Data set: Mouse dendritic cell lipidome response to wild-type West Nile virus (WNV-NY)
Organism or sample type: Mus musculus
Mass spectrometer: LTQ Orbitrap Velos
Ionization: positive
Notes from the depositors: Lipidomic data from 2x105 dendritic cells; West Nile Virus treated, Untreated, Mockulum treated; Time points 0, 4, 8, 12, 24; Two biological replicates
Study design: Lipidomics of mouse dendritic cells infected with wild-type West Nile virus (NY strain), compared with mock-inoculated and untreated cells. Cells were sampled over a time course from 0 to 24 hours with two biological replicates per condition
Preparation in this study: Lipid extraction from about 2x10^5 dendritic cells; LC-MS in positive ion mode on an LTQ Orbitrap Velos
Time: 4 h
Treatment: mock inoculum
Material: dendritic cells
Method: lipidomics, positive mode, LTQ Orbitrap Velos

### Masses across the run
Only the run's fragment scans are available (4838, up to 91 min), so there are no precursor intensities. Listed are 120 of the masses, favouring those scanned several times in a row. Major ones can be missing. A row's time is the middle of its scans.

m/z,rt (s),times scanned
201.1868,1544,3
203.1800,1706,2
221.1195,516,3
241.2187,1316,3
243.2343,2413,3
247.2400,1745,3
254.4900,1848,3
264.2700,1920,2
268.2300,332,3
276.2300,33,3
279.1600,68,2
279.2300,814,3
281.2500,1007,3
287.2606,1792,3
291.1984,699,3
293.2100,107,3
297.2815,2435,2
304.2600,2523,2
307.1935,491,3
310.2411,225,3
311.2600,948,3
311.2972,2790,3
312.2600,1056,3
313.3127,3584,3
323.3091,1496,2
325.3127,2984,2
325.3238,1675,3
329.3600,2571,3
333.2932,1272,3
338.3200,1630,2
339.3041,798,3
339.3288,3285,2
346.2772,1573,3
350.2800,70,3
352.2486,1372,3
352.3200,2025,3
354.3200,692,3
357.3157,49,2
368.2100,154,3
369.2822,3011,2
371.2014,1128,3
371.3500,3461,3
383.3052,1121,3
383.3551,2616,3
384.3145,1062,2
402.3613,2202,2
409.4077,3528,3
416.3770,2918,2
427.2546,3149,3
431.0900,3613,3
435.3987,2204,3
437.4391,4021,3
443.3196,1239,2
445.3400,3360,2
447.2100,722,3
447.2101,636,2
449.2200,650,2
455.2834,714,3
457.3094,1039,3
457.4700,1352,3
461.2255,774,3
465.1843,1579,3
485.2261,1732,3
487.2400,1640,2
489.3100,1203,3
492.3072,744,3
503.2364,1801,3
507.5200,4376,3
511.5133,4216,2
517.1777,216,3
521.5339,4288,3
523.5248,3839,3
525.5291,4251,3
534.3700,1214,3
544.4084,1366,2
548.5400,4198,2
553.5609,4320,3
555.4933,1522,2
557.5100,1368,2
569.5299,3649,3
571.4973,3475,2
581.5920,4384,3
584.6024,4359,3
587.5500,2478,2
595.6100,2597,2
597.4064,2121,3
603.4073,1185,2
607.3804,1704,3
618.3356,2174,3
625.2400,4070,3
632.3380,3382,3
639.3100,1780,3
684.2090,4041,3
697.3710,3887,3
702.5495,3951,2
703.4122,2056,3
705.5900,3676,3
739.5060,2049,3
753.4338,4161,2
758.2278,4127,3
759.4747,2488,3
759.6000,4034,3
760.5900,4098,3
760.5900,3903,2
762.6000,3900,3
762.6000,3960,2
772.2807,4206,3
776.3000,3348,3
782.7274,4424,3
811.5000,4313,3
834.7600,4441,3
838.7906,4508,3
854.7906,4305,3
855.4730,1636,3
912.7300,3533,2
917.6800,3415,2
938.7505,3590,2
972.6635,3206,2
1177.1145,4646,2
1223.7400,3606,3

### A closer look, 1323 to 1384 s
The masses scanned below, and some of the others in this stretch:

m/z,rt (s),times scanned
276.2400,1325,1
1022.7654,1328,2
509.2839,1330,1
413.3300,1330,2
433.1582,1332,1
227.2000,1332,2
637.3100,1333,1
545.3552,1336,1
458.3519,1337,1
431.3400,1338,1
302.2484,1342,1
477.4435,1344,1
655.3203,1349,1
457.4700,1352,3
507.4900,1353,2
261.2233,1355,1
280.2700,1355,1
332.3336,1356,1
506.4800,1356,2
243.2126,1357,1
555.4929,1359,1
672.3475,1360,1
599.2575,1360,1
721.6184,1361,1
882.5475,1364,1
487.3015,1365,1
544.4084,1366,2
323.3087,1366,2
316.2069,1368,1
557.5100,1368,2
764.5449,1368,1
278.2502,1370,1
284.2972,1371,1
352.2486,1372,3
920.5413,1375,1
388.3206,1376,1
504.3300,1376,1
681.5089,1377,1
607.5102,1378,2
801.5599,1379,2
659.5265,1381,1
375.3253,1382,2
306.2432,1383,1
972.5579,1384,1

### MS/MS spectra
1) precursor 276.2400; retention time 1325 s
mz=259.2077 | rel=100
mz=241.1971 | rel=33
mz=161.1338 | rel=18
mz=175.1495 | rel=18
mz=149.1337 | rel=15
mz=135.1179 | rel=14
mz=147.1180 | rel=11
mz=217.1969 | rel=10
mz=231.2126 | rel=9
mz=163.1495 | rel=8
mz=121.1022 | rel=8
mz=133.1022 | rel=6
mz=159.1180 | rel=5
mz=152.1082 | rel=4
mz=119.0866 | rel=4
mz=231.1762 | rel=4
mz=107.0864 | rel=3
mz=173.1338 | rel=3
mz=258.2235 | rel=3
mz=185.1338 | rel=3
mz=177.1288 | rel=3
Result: Not annotated.

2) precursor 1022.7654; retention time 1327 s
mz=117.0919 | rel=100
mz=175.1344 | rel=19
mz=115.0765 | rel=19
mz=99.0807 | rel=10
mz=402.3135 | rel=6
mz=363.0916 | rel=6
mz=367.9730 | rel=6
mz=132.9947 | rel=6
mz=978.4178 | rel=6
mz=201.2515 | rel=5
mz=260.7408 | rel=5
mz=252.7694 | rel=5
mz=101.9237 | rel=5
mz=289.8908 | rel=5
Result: [M+NH4]+ of C51H104O18; best candidate, uncertain: CC(O)COC(C)COC(C)COC(C)COC(C)COC(C)COC(C)COC(C)COC(C)COC(C)COC(C)COC(C)COC(C)COC(C)COC(C)COC(C)COC(C)CO. Estimated probability 0.56.
Possible structures for C51H104O18 [M+NH4]+ (probability):
  CC(O)COC(C)COC(C)COC(C)COC(C)COC(C)COC(C)COC(C)COC(C)COC(C)COC(C)COC(C)COC(C)COC(C)COC(C)COC(C)COC(C)CO (56%)
  something else (44%)
Assigned peaks:
  m/z 99.0807 C6H11O+
  m/z 115.0765 C6H11O2+
  m/z 117.0919 C6H13O2+
  m/z 175.1344 C9H19O3+

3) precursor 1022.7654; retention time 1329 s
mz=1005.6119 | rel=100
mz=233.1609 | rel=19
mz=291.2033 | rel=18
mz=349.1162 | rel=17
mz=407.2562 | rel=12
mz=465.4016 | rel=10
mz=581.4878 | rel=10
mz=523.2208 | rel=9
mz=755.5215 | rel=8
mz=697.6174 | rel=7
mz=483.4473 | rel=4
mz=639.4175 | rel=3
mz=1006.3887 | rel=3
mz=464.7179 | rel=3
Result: Best ion formula, uncertain: C51H108NO18+. This scan alone may not settle the call. Some main peaks are unassigned, so the spectrum may be mixed.

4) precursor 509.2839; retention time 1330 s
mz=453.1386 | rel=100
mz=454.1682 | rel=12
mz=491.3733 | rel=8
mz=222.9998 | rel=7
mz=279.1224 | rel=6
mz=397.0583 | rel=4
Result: Ion formula C29H43NaO4P+; adduct and structure open. This ion alone may not settle the call.

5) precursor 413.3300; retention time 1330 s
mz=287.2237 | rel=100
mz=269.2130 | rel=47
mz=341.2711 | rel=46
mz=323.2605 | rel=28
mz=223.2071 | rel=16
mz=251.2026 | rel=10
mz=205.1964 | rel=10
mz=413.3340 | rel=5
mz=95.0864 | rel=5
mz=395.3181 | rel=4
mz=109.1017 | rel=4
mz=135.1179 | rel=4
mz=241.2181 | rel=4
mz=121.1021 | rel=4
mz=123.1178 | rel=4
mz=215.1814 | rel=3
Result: Best ion formula, uncertain: C24H45O5+. Estimated probability 0.81.
Assigned peaks:
  m/z 95.0864 C7H11+
  m/z 109.1017 C8H13+
  m/z 135.1179 C10H15+
  m/z 205.1964 C15H25+
  m/z 223.2071 C15H27O+
  m/z 251.2026 C16H27O2+
  m/z 269.2130 C16H29O3+
  m/z 287.2237 C16H31O4+
  m/z 323.2605 C20H35O3+ loss of C4H10O2
  m/z 341.2711 C20H37O4+ loss of C4H8O
  m/z 395.3181 C24H43O4+ loss of H2O
  m/z 413.3340 C24H45O5+ precursor

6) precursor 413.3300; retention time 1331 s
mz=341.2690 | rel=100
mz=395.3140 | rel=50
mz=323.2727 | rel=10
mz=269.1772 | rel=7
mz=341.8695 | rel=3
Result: Best ion formula, uncertain: C24H45O5+. This scan alone may not settle the call.

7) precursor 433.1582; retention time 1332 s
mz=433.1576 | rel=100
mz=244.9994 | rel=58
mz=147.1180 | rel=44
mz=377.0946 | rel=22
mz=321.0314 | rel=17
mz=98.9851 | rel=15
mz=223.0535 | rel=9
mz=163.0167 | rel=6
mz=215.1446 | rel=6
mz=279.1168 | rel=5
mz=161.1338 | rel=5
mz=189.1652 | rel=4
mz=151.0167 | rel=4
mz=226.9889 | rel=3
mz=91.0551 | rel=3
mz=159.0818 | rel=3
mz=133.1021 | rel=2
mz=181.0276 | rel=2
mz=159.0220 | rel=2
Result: Precursor loses C4H8 to 377.0946. Small ions: 161.1338 C12H17+, 147.1180 C11H15+. Candidate ion formulas, none certain: C19H31O7P2+, score 0.26.

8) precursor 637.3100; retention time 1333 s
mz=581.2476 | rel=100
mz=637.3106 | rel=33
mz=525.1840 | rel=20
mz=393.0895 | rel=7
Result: Precursor loses C4H8 to 581.2476. Candidate ion formulas, none certain: C29H49O15+, score 0.39; C27H50NaO15+, score 0.17.

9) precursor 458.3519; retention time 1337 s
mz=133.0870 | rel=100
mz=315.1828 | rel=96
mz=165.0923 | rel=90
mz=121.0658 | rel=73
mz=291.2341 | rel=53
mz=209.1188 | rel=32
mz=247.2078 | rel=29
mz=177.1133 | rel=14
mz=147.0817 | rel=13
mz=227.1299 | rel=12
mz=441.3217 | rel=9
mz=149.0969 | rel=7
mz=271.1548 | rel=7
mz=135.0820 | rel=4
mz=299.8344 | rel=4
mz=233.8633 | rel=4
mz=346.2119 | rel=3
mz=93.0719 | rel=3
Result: [M+NH4]+ of C25H44O6; a weak lead is CCCCCCC(C)(C)c1ccc(OCCOCCOCCOCCOCCO)cc1 or something close to it. Estimated probability 0.52. Class: Benzene and substituted derivatives.
Possible structures for C25H44O6 [M+NH4]+ (probability):
  CCCCCCC(C)(C)c1ccc(OCCOCCOCCOCCOCCO)cc1 (26%)
  CCCCCCCCCc1ccc(OCCOCCOCCOCCOCCO)cc1 (11%)
  CCCCCC(C)(CC)c1ccc(OCCOCCOCCOCCOCCO)cc1 (4%)
  CCC(C)CCC(CC)c1ccc(OCCOCCOCCOCCOCCO)cc1 (4%)
  something else (55%)
Assigned peaks:
  m/z 121.0658 C8H9O+
  m/z 135.0820 C9H11O+
  m/z 147.0817 C10H11O+
  m/z 149.0969 C10H13O+
  m/z 165.0923 C10H13O2+
  m/z 209.1188 C12H17O3+
  m/z 227.1299 C12H19O4+
  m/z 247.2078 C17H27O+
  m/z 315.1828 C16H27O6+

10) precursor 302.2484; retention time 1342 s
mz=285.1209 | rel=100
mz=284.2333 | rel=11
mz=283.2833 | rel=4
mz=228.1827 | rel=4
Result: Best ion formula, uncertain: C18H33NNaO+. This ion alone may not settle the call.

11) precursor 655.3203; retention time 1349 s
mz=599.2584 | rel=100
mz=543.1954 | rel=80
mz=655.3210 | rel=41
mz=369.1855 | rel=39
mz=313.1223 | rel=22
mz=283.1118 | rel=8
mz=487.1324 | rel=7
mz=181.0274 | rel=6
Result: Precursor loses C4H8 to 599.2584. Candidate ion formulas, none certain: C40H44N2NaO5+, score 0.64. Top candidate: [M+Na]+ of C40H44N2O5. Assuming C40H44N2NaO5+: assigned product ions: 599.2584 C36H36N2NaO5+, 543.1954 C32H28N2NaO5+, 369.1855 C24H26NaO2+, 313.1223 C20H18NaO2+, 283.1118 C19H16NaO+, 181.0274 C10H6NaO2+.

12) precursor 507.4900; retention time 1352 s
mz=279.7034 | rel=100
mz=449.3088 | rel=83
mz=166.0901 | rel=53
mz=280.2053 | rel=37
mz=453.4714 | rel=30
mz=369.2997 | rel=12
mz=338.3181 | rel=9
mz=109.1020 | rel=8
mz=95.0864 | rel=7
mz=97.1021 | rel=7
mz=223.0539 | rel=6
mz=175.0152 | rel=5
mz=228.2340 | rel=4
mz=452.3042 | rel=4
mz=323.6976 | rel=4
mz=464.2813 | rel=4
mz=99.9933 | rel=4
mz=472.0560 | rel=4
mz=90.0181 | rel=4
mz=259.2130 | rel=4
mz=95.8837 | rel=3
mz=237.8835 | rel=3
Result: Small ions: 109.1020 C8H13+, 97.1021 C7H13+, 95.0864 C7H11+.

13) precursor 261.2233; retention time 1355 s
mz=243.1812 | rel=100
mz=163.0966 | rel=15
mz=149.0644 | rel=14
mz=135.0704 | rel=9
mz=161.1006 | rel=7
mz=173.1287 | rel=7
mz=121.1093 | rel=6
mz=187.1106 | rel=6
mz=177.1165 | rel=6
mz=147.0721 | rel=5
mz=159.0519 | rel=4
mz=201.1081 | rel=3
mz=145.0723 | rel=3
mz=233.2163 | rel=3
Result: Ion formula C18H29O+; adduct and structure open. This scan alone may not settle the call. Some main peaks are unassigned, so the spectrum may be mixed.

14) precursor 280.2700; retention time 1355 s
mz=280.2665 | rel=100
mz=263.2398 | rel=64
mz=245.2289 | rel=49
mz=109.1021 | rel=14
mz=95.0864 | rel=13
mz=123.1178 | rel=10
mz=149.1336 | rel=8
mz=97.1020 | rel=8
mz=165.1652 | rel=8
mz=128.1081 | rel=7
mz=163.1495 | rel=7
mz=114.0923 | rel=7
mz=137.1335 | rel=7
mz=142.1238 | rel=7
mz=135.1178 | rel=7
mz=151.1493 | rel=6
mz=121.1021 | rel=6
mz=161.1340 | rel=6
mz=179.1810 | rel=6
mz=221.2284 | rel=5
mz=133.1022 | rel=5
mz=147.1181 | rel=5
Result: No annotation.

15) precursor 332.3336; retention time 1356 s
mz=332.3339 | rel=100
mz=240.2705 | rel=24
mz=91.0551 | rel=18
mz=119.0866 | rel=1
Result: Benzyl-dimethyl-tetradecylammonium, CCCCCCCCCCCCCC[N+](C)(C)Cc1ccccc1 or a close isomer (C23H42N, [M]+). Estimated probability 0.98. Class: Benzene and substituted derivatives.
Possible structures for C23H42N [M]+ (probability):
  Benzyl-dimethyl-tetradecylammonium, CCCCCCCCCCCCCC[N+](C)(C)Cc1ccccc1 (49%)
  something else (51%)
Assigned peaks:
  m/z 91.0551 C7H7+
  m/z 119.0866 C9H11+
  m/z 240.2705 C16H34N+ loss of C7H8
  m/z 332.3339 C23H42N+ precursor

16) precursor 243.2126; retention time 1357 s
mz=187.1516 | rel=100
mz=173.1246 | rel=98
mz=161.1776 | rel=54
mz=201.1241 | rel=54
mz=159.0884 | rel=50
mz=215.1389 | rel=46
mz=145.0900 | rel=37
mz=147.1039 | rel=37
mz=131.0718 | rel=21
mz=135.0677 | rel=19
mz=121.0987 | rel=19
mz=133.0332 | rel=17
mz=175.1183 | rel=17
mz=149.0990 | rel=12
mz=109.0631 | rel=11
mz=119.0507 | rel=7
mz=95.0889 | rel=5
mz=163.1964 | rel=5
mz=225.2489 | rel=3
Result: No annotation.

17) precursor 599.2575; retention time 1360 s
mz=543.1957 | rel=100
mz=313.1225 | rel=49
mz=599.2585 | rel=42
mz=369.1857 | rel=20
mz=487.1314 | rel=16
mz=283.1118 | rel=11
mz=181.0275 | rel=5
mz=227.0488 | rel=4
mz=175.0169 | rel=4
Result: Precursor loses C4H8 to 543.1957. Candidate ion formulas, none certain: C29H45O9P2+, score 0.12.

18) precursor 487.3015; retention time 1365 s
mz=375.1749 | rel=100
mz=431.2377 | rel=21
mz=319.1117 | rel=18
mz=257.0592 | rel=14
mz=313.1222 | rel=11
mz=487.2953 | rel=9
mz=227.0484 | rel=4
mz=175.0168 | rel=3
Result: Ion C29H44O4P+, likely [M+H]+ of C29H43O4P; structure open. Estimated probability 0.90. Class: Organic phosphoric acids and derivatives.
Possible structures for C29H43O4P [M+H]+ (probability):
  CC(C)(C)c1cc2c(c(C(C)(C)C)c1)OP(=O)(O)Oc1c(cc(C(C)(C)C)cc1C(C)(C)C)C2 (53%)
  CC(C)(C)c1ccc2c(C(C)(C)C)c1Cc1c(C(C)(C)C)ccc(c1C(C)(C)C)OP(=O)(O)O2 (4%)
  COP1(=O)Oc2c(cc(C(C)(C)C)cc2C(C)(C)C)-c2cc(C(C)(C)C)cc(C(C)(C)C)c2O1 (4%)
  CC(C)(C)c1cc2c(c(C(C)(C)C)c1)Cc1c(cc(C(C)(C)C)cc1C(C)(C)C)OP(=O)(O)O2 (4%)
  something else (35%)
Assigned peaks:
  m/z 227.0484 C10H12O4P+
  m/z 319.1117 C17H20O4P+
  m/z 375.1749 C21H28O4P+
  m/z 431.2377 C25H36O4P+ loss of C4H8
  m/z 487.2953 C29H44O4P+ precursor

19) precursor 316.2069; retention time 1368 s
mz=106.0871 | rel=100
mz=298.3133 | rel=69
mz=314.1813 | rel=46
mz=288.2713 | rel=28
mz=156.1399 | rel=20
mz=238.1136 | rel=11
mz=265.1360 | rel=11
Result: Best ion formula, uncertain: C18H31KNO+. This ion alone may not settle the call.

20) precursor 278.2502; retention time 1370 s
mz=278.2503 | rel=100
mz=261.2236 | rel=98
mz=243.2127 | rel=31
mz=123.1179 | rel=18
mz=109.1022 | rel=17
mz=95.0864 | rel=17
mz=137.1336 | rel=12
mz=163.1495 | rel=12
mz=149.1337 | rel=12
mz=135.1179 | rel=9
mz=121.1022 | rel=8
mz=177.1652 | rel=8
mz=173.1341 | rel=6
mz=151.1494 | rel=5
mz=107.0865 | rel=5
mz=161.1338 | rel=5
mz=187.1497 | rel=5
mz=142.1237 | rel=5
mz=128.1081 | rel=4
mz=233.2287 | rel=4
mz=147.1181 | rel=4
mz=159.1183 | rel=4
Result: Ion formula C18H32NO+; adduct and structure open. Estimated probability 0.98.
Assigned peaks:
  m/z 95.0864 C7H11+
  m/z 107.0865 C8H11+
  m/z 109.1022 C8H13+
  m/z 121.1022 C9H13+
  m/z 123.1179 C9H15+
  m/z 128.1081 C7H14NO+
  m/z 135.1179 C10H15+
  m/z 137.1336 C10H17+
  m/z 142.1237 C8H16NO+
  m/z 147.1181 C11H15+
  m/z 149.1337 C11H17+
  m/z 151.1494 C11H19+
  m/z 161.1338 C12H17+
  m/z 163.1495 C12H19+
  m/z 177.1652 C13H21+
  m/z 233.2287 C17H29+ loss of CH3NO
  m/z 243.2127 C18H27+ loss of H2O + NH3
  m/z 261.2236 C18H29O+ loss of NH3
  m/z 278.2503 C18H32NO+ precursor

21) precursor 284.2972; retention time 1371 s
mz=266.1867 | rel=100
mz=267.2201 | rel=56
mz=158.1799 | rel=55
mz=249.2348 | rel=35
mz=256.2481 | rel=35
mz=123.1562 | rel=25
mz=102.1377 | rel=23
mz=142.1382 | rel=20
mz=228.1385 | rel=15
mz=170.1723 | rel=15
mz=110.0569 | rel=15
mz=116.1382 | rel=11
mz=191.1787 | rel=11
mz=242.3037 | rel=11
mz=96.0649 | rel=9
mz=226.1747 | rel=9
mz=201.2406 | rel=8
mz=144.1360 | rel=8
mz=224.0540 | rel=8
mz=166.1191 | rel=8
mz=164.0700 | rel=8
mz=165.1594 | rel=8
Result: Best ion formula, uncertain: C18H38NO+. Some main peaks are unassigned, so the spectrum may be mixed.

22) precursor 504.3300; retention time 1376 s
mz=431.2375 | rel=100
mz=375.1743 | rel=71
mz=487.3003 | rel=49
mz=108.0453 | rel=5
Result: Best ion formula, uncertain: C29H47NO4P+. Estimated probability 0.59.
Possible structures for C29H43O4P [M+NH4]+ (probability):
  CC(C)(C)c1cc2c(c(C(C)(C)C)c1)OP(=O)(O)Oc1c(cc(C(C)(C)C)cc1C(C)(C)C)C2 (47%)
  something else (53%)
Assigned peaks:
  m/z 375.1743 C21H28O4P+
  m/z 431.2375 C25H36O4P+ loss of C4H11N
  m/z 487.3003 C29H44O4P+ loss of NH3

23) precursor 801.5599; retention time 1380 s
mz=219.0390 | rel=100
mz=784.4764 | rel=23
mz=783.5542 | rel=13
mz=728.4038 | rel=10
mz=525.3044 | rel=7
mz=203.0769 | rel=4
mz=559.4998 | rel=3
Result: Best ion formula, uncertain: C48H73N4O6+. This scan alone may not settle the call.

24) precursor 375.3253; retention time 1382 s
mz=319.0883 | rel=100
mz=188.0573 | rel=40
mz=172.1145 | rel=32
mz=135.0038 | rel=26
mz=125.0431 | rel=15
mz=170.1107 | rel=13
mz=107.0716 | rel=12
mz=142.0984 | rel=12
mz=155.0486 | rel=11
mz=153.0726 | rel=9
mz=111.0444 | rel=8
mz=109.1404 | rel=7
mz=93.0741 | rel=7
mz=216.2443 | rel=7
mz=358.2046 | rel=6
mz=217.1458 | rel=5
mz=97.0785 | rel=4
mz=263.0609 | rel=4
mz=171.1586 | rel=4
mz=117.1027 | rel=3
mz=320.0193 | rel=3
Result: Small ions: 142.0984 C6H12N3O+, 107.0716 C4H11O3+.

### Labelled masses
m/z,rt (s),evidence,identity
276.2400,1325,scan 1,not assigned
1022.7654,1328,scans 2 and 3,"tentatively CC(O)COC(C)COC(C)COC(C)COC(C)COC(C)COC(C)COC(C)COC(C)COC(C)COC(C)COC(C)COC(C)COC(C)COC(C)COC(C)COC(C)CO, C51H104O18 [M+NH4]+, usually a lab contaminant"
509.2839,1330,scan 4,probably C29H43NaO4P+
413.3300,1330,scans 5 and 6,tentatively C24H45O5+
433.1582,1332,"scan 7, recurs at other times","not assigned (perhaps background, or a peak's tail)"
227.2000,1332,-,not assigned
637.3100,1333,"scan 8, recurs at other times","not assigned (perhaps background, or a peak's tail)"
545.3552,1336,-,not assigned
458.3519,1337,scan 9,"tentatively CCCCCCC(C)(C)c1ccc(OCCOCCOCCOCCOCCO)cc1 or an isomer, C25H44O6 [M+NH4]+, usually a lab contaminant"
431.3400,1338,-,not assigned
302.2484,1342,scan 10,tentatively C18H33NNaO+
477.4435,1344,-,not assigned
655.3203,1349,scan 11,not assigned
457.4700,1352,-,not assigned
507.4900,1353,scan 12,not assigned
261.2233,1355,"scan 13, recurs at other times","probably C18H29O+ (the spectrum may be mixed) (perhaps background, or a peak's tail)"
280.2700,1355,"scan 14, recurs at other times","not assigned (perhaps background, or a peak's tail)"
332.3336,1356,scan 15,"Benzyl-dimethyl-tetradecylammonium or an isomer, C23H42N [M]+, usually a lab contaminant"
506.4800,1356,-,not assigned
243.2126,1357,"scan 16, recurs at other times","not assigned (perhaps background, or a peak's tail)"
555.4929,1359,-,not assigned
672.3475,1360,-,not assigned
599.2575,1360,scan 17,not assigned
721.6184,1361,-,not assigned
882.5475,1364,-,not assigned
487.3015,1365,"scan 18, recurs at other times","probably C29H43O4P [M+H]+ (perhaps background, or a peak's tail)"
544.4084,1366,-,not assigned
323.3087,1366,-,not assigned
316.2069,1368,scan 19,tentatively C18H31KNO+
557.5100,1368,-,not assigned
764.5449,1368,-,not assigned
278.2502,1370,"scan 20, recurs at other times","C18H32NO+ (perhaps background, or a peak's tail)"
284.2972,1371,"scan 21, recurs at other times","tentatively C18H38NO+ (the spectrum may be mixed) (perhaps background, or a peak's tail)"
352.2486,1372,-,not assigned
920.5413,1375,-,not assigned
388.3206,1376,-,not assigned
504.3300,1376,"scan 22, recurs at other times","tentatively C29H47NO4P+ (perhaps background, or a peak's tail)"
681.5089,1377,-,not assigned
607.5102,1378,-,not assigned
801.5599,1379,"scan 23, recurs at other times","tentatively C48H73N4O6+ (perhaps background, or a peak's tail)"
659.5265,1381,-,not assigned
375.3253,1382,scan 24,not assigned
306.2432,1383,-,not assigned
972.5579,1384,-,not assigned